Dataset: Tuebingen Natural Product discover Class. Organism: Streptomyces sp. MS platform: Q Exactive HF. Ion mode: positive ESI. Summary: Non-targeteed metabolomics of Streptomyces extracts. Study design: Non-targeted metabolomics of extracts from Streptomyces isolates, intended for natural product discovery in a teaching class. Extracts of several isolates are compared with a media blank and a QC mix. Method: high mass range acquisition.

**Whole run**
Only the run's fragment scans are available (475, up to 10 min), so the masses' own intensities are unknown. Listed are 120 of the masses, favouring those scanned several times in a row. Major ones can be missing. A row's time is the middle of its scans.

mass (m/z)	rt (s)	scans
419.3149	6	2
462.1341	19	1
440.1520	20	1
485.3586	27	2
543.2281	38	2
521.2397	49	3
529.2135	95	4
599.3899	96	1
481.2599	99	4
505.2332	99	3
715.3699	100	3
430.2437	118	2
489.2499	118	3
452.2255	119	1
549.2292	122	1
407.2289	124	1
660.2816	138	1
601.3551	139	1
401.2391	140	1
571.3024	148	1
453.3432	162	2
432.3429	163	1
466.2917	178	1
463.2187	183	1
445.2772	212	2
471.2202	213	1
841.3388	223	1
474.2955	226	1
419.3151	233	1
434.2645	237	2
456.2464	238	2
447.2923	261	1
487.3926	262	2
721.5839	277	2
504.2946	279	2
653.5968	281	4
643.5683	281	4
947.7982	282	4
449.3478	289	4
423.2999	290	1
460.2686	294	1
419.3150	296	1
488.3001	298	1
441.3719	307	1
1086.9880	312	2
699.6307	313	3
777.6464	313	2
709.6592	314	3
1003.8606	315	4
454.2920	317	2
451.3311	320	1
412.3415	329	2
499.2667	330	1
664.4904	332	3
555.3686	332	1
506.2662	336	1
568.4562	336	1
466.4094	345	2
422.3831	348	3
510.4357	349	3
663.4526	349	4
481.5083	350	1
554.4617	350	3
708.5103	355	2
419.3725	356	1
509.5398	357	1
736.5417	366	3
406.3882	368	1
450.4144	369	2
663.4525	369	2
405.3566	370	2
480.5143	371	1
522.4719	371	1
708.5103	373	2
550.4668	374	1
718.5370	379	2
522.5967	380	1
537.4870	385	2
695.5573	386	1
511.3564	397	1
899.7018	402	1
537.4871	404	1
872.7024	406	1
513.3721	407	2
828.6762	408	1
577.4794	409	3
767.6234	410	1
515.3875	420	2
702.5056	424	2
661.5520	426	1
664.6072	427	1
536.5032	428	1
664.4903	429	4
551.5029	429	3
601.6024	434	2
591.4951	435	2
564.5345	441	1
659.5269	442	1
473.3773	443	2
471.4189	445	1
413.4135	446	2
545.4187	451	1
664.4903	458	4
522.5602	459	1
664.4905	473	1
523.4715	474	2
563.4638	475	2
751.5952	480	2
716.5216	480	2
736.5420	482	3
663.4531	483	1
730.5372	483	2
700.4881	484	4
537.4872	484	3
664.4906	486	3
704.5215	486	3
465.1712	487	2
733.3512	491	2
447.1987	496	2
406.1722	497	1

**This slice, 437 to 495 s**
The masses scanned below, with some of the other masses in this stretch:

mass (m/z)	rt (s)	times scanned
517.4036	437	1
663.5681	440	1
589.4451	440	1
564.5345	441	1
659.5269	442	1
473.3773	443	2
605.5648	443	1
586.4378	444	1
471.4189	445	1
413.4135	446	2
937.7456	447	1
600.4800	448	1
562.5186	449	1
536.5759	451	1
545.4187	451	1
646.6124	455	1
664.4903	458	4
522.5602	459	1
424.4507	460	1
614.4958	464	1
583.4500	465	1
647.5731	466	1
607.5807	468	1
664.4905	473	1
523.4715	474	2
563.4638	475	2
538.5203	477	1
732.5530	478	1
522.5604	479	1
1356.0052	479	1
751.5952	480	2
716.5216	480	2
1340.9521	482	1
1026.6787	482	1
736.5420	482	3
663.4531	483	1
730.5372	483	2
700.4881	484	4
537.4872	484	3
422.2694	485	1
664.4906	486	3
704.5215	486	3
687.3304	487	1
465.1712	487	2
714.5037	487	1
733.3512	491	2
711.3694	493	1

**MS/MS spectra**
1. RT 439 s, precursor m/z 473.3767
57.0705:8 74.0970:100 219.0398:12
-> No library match. Formula candidates: C26H53N2O3S+, score 0.24. By mass alone: 74.0970 C4H12N+.

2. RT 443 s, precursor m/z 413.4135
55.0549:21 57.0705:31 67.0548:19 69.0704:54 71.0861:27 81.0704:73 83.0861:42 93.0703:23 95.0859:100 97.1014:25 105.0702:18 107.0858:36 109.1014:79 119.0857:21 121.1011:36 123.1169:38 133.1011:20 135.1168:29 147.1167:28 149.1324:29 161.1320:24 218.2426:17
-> Best ion formula, uncertain: C30H53+.
Fragment ions:
161.1320 C12H17+
149.1324 C11H17+
147.1167 C11H15+
135.1168 C10H15+
133.1011 C10H13+
123.1169 C9H15+
121.1011 C9H13+
119.0857 C9H11+
109.1014 C8H13+
107.0858 C8H11+
105.0702 C8H9+
97.1014 C7H13+
95.0859 C7H11+
93.0703 C7H9+
83.0861 C6H11+
81.0704 C6H9+
71.0861 C5H11+
69.0704 C5H9+
67.0548 C5H7+
57.0705 C4H9+
55.0549 C4H7+

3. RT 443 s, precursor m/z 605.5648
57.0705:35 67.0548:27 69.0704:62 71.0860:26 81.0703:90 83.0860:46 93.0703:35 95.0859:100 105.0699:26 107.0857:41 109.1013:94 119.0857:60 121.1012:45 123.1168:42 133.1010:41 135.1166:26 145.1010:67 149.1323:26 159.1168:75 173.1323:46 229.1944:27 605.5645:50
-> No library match. Formula candidates: C43H73O+, score 0.86. If right, neutral C43H72O, [M+H]+. Under C43H73O+: fragment formulas: 229.1944 C17H25+, 173.1323 C13H17+, 159.1168 C12H15+, 149.1323 C11H17+, 145.1010 C11H13+, 135.1166 C10H15+, 133.1010 C10H13+, 123.1168 C9H15+, 121.1012 C9H13+, 119.0857 C9H11+, 109.1013 C8H13+, 107.0857 C8H11+, 105.0699 C8H9+, 95.0859 C7H11+, 93.0703 C7H9+, 83.0860 C6H11+, 81.0703 C6H9+, 71.0860 C5H11+, 69.0704 C5H9+, 67.0548 C5H7+, 57.0705 C4H9+.

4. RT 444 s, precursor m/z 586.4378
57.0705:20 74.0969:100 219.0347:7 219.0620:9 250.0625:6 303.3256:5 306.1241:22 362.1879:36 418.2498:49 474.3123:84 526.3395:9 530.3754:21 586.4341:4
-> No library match. No confident formula. Neutral losses: C4H8 to 530.3754. By mass alone: 74.0969 C4H12N+.

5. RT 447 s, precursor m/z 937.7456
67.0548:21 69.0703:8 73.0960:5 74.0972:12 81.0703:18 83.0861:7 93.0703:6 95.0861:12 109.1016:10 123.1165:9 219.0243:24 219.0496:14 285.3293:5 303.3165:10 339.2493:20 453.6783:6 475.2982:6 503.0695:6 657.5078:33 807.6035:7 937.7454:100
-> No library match. No confident formula. By mass alone: 109.1016 C8H13+, 95.0861 C7H11+, 93.0703 C7H9+, 81.0703 C6H9+, 69.0703 C5H9+.

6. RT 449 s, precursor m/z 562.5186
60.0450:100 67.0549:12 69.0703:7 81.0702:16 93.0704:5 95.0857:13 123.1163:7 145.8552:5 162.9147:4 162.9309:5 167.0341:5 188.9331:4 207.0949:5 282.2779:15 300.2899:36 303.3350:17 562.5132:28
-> Ion C36H68NO3+, likely [M+H-H2O]+ of C36H69NO4; structure open.
Fragment ions:
300.2899 C18H38NO2+
123.1163 C9H15+
95.0857 C7H11+
93.0704 C7H9+
81.0702 C6H9+
69.0703 C5H9+
67.0549 C5H7+
60.0450 C2H6NO+

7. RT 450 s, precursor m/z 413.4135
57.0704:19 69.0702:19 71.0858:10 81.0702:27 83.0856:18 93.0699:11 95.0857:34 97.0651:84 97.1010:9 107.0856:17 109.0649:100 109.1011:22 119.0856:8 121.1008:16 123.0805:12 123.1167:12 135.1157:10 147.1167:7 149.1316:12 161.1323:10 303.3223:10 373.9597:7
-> Best ion formula, uncertain: C30H53+. The call may need more than this one scan.

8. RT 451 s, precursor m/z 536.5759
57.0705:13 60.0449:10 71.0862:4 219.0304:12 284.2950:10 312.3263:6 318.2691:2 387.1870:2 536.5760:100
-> Best ion formula, uncertain: C36H74NO+.
Fragment ions:
536.5760 precursor
312.3263 C20H42NO+
284.2950 C18H38NO+
71.0862 C5H11+
60.0449 C2H6NO+
57.0705 C4H9+
Ranked candidates for C36H73NO [M+H]+:
N-hexadecyl-N-octadecylacetamide, CCCCCCCCCCCCCCCCCCN(CCCCCCCCCCCCCCCC)C(C)=O, p=0.53
something else, p=0.47

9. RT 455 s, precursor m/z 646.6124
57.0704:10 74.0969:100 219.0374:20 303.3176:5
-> Best ion formula, uncertain: C42H80NO3+.
Fragment ions:
57.0704 C4H9+

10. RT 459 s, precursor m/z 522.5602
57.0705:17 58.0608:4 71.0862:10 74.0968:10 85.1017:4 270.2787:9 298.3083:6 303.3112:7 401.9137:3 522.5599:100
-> Ion C35H72NO+, likely [M+H]+ of C35H71NO; structure open. A better scan would help confirm this.
Fragment ions:
522.5599 precursor
270.2787 C17H36NO+
85.1017 C6H13+
74.0968 C4H12N+
71.0862 C5H11+
57.0705 C4H9+

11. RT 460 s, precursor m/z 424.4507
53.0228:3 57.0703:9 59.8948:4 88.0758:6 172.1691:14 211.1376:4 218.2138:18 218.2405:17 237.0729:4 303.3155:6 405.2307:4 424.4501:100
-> Best ion formula, uncertain: C28H58NO+. A better scan would help confirm this.

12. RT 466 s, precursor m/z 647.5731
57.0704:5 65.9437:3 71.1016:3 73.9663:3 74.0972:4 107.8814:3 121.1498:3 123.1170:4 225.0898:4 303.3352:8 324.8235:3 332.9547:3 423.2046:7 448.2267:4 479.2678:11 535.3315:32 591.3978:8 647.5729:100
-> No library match. No confident formula. By mass alone: 123.1170 C9H15+, 57.0704 C4H9+.

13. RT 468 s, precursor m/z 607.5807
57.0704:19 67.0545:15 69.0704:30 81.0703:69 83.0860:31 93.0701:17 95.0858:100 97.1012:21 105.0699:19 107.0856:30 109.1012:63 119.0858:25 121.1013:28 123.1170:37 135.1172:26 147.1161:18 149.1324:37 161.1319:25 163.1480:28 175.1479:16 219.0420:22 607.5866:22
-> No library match. Formula candidates: C43H75O+, score 0.82. If right, neutral C43H74O, [M+H]+. Under C43H75O+: peaks explained: 175.1479 C13H19+, 163.1480 C12H19+, 161.1319 C12H17+, 149.1324 C11H17+, 147.1161 C11H15+, 135.1172 C10H15+, 123.1170 C9H15+, 121.1013 C9H13+, 119.0858 C9H11+, 109.1012 C8H13+, 107.0856 C8H11+, 105.0699 C8H9+, 97.1012 C7H13+, 95.0858 C7H11+, 93.0701 C7H9+, 83.0860 C6H11+, 81.0703 C6H9+, 69.0704 C5H9+, 67.0545 C5H7+, 57.0704 C4H9+.

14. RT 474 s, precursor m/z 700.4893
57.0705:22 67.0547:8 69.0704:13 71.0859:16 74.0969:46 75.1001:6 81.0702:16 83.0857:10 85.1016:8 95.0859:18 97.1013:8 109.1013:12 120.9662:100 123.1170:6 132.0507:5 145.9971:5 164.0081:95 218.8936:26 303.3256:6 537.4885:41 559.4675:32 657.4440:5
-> The ion is C36H72NNaO8P+.
Fragment ions:
537.4885 C34H65O4+ loss of C2H7NNaO4P
164.0081 C2H8NNaO4P+
145.9971 C2H6NNaO3P+
123.1170 C9H15+
109.1013 C8H13+
97.1013 C7H13+
95.0859 C7H11+
85.1016 C6H13+
83.0857 C6H11+
81.0702 C6H9+
74.0969 C4H12N+
71.0859 C5H11+
69.0704 C5H9+
67.0547 C5H7+
57.0705 C4H9+

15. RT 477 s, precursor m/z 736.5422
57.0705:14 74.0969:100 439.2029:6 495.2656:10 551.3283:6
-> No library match. Formula candidates: C46H75NO4P+, score 0.18. By mass alone: 74.0969 C4H12N+.

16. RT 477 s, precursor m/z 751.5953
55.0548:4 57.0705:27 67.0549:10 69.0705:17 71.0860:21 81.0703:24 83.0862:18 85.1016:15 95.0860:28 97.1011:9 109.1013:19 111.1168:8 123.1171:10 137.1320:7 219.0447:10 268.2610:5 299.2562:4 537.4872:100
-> Tentatively CCCCCCCCCCCCCCCCCC(=O)OCC(COP(=O)(O)OCN)OC(=O)CCCCCCCCCCCCCCCCC or a related isomer (C40H80NO8P, [M+NH4]+).
Fragment ions:
537.4872 C34H65O4+
137.1320 C10H17+
123.1171 C9H15+
111.1168 C8H15+
109.1013 C8H13+
97.1011 C7H13+
95.0860 C7H11+
85.1016 C6H13+
83.0862 C6H11+
81.0703 C6H9+
71.0860 C5H11+
69.0705 C5H9+
67.0549 C5H7+
57.0705 C4H9+
55.0548 C4H7+

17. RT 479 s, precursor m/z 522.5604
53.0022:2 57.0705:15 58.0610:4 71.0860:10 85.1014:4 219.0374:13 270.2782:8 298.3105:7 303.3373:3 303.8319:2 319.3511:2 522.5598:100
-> Best ion formula, uncertain: C35H72NO+.
Fragment ions:
522.5598 precursor
298.3105 C19H40NO+
85.1014 C6H13+
71.0860 C5H11+
57.0705 C4H9+

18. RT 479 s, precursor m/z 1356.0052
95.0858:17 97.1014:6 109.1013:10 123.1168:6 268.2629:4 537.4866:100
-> The ion is C72H145N2O16P2+. Another ion of the same compound would help confirm this. Much of the strong signal is not assigned to this ion.

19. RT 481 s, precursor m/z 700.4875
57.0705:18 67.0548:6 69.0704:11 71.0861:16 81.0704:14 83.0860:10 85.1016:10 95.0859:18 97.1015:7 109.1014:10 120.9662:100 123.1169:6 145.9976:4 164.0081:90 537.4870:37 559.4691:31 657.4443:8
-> The ion is C36H72NNaO8P+. Likely class: Glycerophospholipids.
Fragment ions:
559.4691 C34H64NaO4+ loss of C2H8NO4P
164.0081 C2H8NNaO4P+
145.9976 C2H6NNaO3P+
123.1169 C9H15+
109.1014 C8H13+
97.1015 C7H13+
95.0859 C7H11+
85.1016 C6H13+
83.0860 C6H11+
81.0704 C6H9+
71.0861 C5H11+
69.0704 C5H9+
67.0548 C5H7+
57.0705 C4H9+

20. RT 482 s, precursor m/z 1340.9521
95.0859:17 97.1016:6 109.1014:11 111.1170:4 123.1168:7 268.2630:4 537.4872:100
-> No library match. No confident formula. By mass alone: 123.1168 C9H15+, 109.1014 C8H13+, 97.1016 C7H13+, 95.0859 C7H11+.

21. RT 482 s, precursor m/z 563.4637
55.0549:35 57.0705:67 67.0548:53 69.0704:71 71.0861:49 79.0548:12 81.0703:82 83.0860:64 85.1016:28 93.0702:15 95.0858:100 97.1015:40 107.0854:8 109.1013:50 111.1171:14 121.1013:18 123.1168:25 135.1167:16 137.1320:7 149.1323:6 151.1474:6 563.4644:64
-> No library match. Formula candidates: C33H64NaO5+, score 0.11; C30H63N2O7+, score 0.10. By mass alone: 149.1323 C11H17+, 135.1167 C10H15+, 123.1168 C9H15+, 121.1013 C9H13+, 111.1171 C8H15+, 109.1013 C8H13+, 107.0854 C8H11+, 97.1015 C7H13+, 95.0858 C7H11+, 93.0702 C7H9+, 85.1016 C6H13+, 83.0860 C6H11+, 81.0703 C6H9+, 79.0548 C6H7+, 71.0861 C5H11+, 69.0704 C5H9+.

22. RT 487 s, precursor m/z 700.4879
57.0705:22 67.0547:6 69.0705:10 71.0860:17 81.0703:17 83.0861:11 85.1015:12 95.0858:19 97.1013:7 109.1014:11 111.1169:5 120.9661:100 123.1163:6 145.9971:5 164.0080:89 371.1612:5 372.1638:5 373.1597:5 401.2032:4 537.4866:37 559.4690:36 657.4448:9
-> The ion is C36H72NNaO8P+. Likely class: Glycerophospholipids.
Fragment ions:
559.4690 C34H64NaO4+ loss of C2H8NO4P
537.4866 C32H66NaO4+ loss of C4H6NO4P
164.0080 C2H8NNaO4P+
145.9971 C2H6NNaO3P+
123.1163 C9H15+
111.1169 C8H15+
109.1014 C8H13+
97.1013 C7H13+
95.0858 C7H11+
85.1015 C6H13+
83.0861 C6H11+
81.0703 C6H9+
71.0860 C5H11+
69.0705 C5H9+
67.0547 C5H7+
57.0705 C4H9+

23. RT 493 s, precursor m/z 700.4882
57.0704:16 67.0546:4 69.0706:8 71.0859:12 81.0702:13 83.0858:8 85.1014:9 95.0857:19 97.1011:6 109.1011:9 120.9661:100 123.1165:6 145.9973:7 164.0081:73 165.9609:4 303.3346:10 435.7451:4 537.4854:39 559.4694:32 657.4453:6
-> The ion is C36H72NNaO8P+.
Fragment ions:
559.4694 C34H64NaO4+ loss of C2H8NO4P
537.4854 C32H66NaO4+ loss of C4H6NO4P
164.0081 C2H8NNaO4P+
145.9973 C2H6NNaO3P+
123.1165 C9H15+
109.1011 C8H13+
97.1011 C7H13+
95.0857 C7H11+
85.1014 C6H13+
83.0858 C6H11+
81.0702 C6H9+
71.0859 C5H11+
69.0706 C5H9+
67.0546 C5H7+
57.0704 C4H9+

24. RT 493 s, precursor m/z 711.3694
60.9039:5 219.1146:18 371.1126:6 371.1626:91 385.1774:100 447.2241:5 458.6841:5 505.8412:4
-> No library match. Formula candidates: C38H56NaO11+, score 0.22.

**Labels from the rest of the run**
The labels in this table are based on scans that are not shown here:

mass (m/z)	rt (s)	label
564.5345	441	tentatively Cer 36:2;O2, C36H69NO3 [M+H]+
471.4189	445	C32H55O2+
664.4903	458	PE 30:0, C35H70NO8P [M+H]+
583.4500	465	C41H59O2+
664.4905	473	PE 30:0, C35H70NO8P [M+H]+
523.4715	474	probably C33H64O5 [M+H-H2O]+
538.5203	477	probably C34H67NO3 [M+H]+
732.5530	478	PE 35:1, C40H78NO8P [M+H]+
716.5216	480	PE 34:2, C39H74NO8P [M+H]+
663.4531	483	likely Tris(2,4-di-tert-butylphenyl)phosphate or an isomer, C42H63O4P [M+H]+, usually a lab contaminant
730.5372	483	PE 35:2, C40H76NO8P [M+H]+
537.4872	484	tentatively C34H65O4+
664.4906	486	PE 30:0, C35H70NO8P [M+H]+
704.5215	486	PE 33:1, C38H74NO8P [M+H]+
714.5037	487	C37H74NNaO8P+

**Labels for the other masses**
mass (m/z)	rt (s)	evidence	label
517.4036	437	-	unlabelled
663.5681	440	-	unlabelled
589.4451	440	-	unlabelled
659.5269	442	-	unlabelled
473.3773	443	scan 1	unlabelled
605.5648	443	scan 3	unlabelled
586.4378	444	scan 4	unlabelled
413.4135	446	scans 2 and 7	tentatively C30H53+
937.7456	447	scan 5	unlabelled
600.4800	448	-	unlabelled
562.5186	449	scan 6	probably C36H69NO4 [M+H-H2O]+
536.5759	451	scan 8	tentatively C36H74NO+
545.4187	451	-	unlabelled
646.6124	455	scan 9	tentatively C42H80NO3+
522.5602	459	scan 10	probably C35H71NO [M+H]+
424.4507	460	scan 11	tentatively C28H58NO+
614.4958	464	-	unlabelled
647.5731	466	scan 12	unlabelled
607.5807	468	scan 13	unlabelled
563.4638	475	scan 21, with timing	probably [M+Na]+ of the molecule that gives 523.4715 (C33H64O5)
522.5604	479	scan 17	tentatively C35H72NO+
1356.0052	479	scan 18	probably C72H145N2O16P2+ (the spectrum may be mixed)
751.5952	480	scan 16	tentatively CCCCCCCCCCCCCCCCCC(=O)OCC(COP(=O)(O)OCN)OC(=O)CCCCCCCCCCCCCCCCC or an isomer, C40H80NO8P [M+NH4]+
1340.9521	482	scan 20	unlabelled
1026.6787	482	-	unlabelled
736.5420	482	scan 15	unlabelled
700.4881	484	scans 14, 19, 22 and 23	C36H72NNaO8P+
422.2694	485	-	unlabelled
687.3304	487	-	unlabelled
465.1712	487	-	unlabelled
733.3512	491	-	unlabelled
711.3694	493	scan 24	unlabelled

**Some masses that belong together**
- At 474 s, 2 masses probably come from one molecule, C33H64O5: 523.4715 [M+H-H2O]+ and 563.4638 [M+Na]+.